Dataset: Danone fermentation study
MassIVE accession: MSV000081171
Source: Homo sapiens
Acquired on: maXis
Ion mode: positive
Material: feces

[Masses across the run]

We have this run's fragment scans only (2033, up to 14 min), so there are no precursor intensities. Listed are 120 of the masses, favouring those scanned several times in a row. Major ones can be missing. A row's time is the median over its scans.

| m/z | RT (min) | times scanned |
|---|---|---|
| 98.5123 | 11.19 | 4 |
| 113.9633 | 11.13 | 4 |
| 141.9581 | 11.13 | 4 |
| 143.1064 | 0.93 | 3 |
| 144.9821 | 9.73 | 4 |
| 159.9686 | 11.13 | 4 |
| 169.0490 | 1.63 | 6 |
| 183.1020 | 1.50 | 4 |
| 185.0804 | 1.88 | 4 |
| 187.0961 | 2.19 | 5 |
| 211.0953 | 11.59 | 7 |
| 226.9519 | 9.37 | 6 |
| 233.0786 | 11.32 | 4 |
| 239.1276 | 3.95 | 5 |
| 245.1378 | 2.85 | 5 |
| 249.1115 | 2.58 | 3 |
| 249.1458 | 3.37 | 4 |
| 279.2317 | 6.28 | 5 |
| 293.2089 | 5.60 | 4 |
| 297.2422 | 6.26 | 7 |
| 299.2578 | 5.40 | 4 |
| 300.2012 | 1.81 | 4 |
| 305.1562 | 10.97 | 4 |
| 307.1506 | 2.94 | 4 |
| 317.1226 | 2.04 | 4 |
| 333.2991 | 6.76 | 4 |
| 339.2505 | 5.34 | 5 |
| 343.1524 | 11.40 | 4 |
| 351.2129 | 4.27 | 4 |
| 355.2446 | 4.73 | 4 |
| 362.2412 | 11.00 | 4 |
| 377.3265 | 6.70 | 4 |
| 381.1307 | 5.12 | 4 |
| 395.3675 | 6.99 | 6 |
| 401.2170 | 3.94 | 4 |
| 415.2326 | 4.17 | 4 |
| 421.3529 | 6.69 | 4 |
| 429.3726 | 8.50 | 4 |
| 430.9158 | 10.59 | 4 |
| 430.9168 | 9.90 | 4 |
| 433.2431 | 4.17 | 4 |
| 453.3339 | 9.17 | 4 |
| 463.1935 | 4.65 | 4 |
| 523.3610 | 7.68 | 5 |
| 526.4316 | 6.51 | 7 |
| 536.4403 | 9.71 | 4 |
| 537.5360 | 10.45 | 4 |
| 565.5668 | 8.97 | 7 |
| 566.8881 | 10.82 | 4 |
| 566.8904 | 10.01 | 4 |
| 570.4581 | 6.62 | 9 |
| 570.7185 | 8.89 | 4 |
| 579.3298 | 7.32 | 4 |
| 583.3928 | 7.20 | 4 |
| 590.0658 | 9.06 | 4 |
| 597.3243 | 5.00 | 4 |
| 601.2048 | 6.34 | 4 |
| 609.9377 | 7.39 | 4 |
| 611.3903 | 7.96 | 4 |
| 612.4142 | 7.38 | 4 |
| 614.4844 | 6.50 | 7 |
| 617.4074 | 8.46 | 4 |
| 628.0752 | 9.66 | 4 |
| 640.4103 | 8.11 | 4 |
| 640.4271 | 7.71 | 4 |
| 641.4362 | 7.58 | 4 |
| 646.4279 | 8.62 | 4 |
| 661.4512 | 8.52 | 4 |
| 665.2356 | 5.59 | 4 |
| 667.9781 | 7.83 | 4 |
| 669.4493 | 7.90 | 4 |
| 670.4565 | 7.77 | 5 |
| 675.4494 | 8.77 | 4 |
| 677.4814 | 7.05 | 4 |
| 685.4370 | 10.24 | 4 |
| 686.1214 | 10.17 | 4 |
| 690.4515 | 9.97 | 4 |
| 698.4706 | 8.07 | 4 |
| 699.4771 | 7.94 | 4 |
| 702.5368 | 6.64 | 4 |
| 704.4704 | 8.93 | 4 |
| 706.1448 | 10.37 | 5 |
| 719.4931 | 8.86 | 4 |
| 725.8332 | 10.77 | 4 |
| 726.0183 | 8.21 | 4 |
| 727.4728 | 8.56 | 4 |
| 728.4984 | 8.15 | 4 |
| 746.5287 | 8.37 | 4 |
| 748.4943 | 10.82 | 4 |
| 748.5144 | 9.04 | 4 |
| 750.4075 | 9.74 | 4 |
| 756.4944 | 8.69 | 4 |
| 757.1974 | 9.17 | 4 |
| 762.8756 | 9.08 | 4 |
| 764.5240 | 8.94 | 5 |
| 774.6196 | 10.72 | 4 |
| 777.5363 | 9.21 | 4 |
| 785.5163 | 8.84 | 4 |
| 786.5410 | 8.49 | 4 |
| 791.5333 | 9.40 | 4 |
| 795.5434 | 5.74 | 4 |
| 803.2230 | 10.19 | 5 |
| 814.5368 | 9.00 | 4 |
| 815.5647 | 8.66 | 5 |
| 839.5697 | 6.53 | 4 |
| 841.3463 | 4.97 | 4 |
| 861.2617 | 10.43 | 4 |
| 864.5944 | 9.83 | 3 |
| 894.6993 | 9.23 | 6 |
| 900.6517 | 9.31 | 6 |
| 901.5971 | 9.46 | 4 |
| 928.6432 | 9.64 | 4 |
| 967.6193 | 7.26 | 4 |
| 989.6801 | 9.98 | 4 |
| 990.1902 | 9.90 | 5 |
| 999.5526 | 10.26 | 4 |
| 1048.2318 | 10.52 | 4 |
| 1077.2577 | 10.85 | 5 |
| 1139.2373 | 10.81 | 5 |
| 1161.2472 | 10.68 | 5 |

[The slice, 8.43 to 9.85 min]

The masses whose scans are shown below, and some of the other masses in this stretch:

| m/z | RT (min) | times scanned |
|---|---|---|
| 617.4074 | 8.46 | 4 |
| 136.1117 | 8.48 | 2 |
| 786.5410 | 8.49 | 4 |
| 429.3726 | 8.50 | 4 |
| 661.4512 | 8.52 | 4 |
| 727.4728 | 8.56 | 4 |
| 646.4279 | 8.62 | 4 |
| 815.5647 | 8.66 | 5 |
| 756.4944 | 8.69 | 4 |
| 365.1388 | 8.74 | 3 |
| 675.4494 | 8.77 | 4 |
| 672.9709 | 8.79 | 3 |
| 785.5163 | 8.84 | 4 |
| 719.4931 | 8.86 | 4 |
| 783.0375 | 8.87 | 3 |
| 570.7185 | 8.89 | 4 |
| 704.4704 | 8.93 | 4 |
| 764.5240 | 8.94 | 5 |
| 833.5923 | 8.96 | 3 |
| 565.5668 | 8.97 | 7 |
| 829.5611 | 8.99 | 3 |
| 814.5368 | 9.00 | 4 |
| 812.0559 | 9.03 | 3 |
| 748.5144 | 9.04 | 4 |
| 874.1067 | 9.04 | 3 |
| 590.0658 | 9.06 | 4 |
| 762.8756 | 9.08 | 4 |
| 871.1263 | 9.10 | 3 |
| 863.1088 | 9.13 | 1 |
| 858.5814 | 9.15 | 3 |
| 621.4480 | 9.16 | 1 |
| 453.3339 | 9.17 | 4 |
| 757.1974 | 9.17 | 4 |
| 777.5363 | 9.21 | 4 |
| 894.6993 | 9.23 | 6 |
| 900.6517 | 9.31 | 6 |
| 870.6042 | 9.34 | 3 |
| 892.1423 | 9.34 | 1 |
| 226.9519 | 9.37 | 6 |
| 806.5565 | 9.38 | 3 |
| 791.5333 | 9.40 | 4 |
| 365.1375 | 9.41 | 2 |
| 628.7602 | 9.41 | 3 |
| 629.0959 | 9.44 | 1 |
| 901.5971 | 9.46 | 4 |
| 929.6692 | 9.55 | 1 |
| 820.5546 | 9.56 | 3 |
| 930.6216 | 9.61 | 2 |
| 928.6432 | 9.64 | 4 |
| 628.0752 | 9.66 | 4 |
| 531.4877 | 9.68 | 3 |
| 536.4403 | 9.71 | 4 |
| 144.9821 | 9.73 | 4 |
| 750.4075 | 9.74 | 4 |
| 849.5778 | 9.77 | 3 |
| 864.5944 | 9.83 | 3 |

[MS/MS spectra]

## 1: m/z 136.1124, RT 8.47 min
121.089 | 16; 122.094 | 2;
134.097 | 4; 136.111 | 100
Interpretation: The ion is C9H14N+.
Annotated peaks:
m/z 136.111 precursor
m/z 121.089 C8H11N+•

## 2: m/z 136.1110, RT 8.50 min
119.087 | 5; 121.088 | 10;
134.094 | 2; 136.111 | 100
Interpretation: The ion is C9H14N+.
Annotated peaks:
m/z 136.111 precursor
m/z 121.088 C8H11N+•

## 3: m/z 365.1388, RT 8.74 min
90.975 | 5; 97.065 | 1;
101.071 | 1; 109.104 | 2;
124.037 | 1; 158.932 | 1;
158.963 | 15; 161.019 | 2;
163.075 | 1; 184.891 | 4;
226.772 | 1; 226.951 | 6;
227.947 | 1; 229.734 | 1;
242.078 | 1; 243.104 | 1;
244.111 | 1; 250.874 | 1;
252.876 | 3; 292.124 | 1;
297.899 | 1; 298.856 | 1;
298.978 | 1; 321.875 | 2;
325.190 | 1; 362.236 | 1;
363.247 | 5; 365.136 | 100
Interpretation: By mass alone: 101.071 C4H9N2O+, 97.065 C6H9O+.

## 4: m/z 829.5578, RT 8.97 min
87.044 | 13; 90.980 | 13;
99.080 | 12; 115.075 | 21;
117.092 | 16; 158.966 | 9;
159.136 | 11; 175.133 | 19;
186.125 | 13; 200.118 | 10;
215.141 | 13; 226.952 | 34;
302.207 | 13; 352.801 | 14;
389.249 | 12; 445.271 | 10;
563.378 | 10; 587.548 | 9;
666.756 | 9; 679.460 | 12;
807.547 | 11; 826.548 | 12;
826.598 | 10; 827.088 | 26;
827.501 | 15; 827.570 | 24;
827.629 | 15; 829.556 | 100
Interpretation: By mass alone: 117.092 C6H13O2+, 87.044 C4H7O2+.

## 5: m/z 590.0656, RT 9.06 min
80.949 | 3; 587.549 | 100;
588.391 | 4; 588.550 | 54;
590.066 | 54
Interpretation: Reads as inorganic or metal-containing ion. This scan alone may not settle the call.

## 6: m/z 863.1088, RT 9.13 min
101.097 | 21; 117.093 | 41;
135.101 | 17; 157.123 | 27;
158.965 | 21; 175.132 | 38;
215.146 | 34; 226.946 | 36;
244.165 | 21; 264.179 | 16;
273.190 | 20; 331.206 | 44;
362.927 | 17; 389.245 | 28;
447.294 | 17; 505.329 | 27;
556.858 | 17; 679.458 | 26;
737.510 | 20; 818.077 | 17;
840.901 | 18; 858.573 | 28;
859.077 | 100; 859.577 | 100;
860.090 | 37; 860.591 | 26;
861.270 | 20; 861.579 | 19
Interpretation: By mass alone: 157.123 C9H17O2+, 135.101 C6H15O3+.

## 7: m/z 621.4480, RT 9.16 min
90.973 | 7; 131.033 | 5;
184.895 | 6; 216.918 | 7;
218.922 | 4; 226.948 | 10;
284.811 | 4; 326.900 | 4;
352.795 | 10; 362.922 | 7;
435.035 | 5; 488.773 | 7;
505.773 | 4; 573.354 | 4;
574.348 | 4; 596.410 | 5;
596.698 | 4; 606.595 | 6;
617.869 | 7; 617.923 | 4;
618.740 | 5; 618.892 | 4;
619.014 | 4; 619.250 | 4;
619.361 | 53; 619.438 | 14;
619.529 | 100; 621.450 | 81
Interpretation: Best ion formula, uncertain: C38H62NaO5+. Another ion of the same compound would help confirm this.

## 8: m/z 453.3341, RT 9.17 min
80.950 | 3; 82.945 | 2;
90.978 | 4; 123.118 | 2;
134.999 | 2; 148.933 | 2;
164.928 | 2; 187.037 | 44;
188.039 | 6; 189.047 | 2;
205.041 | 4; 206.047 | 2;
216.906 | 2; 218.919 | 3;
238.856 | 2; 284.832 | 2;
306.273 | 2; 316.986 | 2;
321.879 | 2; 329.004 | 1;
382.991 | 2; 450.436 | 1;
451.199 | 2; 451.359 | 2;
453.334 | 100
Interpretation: Ranked ion formulas (unconfirmed): C23H50O6P+, score 0.13.

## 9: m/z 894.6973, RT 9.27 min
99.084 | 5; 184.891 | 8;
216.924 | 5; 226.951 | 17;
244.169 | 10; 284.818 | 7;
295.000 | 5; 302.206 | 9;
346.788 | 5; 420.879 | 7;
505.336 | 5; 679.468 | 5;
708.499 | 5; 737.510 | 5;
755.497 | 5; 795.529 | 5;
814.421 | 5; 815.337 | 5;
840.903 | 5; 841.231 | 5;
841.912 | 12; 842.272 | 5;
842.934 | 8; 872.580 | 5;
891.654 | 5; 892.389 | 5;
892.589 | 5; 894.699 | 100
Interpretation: Best ion formula, uncertain: C50H97NNaO10+. Another ion of the same compound would help confirm this.

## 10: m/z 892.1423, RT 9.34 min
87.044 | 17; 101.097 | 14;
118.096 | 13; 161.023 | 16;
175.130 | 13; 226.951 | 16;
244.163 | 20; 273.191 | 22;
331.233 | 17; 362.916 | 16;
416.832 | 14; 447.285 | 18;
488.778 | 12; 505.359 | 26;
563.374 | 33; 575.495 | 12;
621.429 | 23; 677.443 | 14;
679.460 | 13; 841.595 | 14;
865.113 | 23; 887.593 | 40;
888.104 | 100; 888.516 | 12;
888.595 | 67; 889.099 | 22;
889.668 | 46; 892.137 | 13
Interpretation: By mass alone: 101.097 C6H13O+, 87.044 C4H7O2+.

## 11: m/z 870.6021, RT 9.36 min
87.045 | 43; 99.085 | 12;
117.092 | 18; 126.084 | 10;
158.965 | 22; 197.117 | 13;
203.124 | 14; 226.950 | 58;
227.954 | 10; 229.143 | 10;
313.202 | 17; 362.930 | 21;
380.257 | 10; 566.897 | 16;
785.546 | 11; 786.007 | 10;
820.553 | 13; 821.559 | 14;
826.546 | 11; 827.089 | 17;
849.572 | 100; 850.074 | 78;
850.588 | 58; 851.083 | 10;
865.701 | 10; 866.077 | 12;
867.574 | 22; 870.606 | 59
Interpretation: By mass alone: 117.092 C6H13O2+, 87.045 C4H7O2+.

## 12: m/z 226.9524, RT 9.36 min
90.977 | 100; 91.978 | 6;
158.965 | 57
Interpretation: Reads as salt cluster ion.

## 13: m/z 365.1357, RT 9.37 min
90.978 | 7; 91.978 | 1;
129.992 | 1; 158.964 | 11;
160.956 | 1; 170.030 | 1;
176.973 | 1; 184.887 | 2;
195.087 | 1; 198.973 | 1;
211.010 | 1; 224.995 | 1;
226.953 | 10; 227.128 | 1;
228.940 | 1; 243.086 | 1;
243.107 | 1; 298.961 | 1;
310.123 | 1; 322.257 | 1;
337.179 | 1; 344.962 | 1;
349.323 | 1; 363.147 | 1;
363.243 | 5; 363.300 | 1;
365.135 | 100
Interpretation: Best ion formula, uncertain: C20H22NaO5+. This scan alone may not settle the call.

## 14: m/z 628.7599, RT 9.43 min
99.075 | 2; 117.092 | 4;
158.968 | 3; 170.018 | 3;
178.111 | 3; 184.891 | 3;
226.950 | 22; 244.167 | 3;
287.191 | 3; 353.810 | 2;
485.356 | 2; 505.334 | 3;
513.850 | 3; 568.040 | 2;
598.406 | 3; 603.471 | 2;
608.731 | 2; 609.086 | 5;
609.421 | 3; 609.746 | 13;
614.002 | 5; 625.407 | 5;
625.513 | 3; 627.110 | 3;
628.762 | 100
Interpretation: Reads as inorganic or metal-containing ion. This scan alone may not settle the call.

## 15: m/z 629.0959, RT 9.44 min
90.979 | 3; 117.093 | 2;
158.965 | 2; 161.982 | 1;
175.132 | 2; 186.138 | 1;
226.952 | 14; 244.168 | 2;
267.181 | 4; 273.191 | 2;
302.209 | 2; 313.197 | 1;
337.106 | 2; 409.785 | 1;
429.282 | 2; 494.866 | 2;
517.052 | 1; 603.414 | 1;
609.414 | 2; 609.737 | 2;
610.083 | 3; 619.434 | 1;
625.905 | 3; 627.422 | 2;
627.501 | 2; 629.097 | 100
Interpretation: Reads as inorganic or metal-containing ion. This scan alone may not settle the call.

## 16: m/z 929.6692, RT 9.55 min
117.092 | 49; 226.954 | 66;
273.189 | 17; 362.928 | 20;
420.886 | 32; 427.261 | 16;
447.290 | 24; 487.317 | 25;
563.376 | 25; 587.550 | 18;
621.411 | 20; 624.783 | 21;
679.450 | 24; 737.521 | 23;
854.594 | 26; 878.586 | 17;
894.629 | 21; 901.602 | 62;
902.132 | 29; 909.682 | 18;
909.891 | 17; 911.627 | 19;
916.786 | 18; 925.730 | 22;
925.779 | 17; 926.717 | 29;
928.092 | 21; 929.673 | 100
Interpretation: Losses from the precursor: H2O + NH3 to 894.629. By mass alone: 117.092 C6H13O2+.

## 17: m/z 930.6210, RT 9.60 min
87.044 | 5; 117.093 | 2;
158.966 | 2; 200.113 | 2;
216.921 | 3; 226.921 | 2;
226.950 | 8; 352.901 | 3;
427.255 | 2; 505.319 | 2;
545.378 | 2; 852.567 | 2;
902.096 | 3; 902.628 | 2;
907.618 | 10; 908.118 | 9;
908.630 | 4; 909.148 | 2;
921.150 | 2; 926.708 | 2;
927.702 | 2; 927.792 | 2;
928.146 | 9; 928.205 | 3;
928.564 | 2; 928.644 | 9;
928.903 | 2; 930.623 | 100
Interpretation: Losses from the precursor: CO to 902.628. By mass alone: 87.044 C4H7O2+.

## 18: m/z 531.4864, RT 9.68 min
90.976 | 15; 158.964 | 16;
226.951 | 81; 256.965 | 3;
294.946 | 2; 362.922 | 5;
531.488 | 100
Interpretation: The ion is C32H64N2NaO2+. Another ion of the same compound would help confirm this. Much of the strong signal is not assigned to this ion.

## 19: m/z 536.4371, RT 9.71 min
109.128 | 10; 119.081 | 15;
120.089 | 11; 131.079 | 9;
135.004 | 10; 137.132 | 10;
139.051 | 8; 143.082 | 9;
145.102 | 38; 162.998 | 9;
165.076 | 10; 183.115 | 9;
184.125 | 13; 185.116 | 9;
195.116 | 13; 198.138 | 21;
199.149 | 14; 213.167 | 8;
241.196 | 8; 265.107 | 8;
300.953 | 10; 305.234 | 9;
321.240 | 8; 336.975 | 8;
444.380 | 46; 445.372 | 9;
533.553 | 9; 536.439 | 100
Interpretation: Losses from the precursor: C3H9NO2 to 445.372. By mass alone: 137.132 C10H17+, 119.081 C4H11N2O2+.

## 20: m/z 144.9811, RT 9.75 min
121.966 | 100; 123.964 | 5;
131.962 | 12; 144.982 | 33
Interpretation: Reads as inorganic or metal-containing ion.

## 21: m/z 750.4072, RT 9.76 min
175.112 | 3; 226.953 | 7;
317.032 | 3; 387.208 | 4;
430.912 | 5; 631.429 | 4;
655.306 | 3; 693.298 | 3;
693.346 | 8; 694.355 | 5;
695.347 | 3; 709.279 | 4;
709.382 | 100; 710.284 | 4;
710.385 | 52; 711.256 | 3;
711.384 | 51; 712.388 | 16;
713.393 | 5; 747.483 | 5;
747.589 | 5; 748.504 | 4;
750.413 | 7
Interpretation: Ranked ion formulas (unconfirmed): C39H60NO13+, score 0.29.

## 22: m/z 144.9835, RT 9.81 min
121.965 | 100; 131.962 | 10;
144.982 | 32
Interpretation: Reads as inorganic or metal-containing ion.

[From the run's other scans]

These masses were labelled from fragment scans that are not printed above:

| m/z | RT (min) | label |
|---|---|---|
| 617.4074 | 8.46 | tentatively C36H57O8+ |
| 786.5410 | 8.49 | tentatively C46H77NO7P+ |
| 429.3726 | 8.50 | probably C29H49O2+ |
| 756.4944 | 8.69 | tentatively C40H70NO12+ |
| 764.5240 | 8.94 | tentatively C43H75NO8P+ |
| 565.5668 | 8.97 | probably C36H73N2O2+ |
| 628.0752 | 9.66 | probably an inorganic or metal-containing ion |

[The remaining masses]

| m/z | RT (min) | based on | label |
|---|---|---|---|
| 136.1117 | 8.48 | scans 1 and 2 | C9H14N+ |
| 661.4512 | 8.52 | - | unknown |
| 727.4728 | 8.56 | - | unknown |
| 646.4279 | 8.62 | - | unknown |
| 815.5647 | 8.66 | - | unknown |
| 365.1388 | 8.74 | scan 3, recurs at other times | unknown (perhaps background, or a peak's tail) |
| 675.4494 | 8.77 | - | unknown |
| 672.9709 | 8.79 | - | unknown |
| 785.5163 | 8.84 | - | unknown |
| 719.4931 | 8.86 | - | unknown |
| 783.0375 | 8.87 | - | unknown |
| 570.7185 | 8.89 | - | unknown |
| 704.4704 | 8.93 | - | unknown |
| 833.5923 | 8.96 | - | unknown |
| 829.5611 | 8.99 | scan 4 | unknown |
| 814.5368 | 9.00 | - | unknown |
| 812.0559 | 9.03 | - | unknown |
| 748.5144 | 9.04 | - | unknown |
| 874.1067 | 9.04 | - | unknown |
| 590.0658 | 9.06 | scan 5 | probably an inorganic or metal-containing ion |
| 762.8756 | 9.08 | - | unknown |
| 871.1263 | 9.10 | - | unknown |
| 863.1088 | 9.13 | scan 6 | unknown |
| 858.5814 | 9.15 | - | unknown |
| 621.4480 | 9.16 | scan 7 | tentatively C38H62NaO5+ |
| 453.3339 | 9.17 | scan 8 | unknown |
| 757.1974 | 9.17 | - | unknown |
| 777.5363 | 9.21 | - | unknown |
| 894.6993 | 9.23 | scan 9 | tentatively C50H97NNaO10+ |
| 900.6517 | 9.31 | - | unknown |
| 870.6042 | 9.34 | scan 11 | unknown |
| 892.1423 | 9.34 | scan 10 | unknown |
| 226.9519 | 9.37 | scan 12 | probably a salt cluster ion |
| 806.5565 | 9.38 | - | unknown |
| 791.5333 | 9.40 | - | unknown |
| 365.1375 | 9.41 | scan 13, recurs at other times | tentatively C20H22NaO5+ (perhaps background, or a peak's tail) |
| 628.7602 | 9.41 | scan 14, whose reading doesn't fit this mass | unknown |
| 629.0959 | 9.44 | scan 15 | probably an inorganic or metal-containing ion |
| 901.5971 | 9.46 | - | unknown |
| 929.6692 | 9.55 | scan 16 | unknown |
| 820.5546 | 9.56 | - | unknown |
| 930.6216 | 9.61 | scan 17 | unknown |
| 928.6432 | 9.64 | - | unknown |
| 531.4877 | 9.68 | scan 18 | probably C32H64N2NaO2+ (the spectrum may be mixed) |
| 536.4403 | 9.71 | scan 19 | unknown |
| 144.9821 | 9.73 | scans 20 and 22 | probably an inorganic or metal-containing ion |
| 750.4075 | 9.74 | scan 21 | unknown |
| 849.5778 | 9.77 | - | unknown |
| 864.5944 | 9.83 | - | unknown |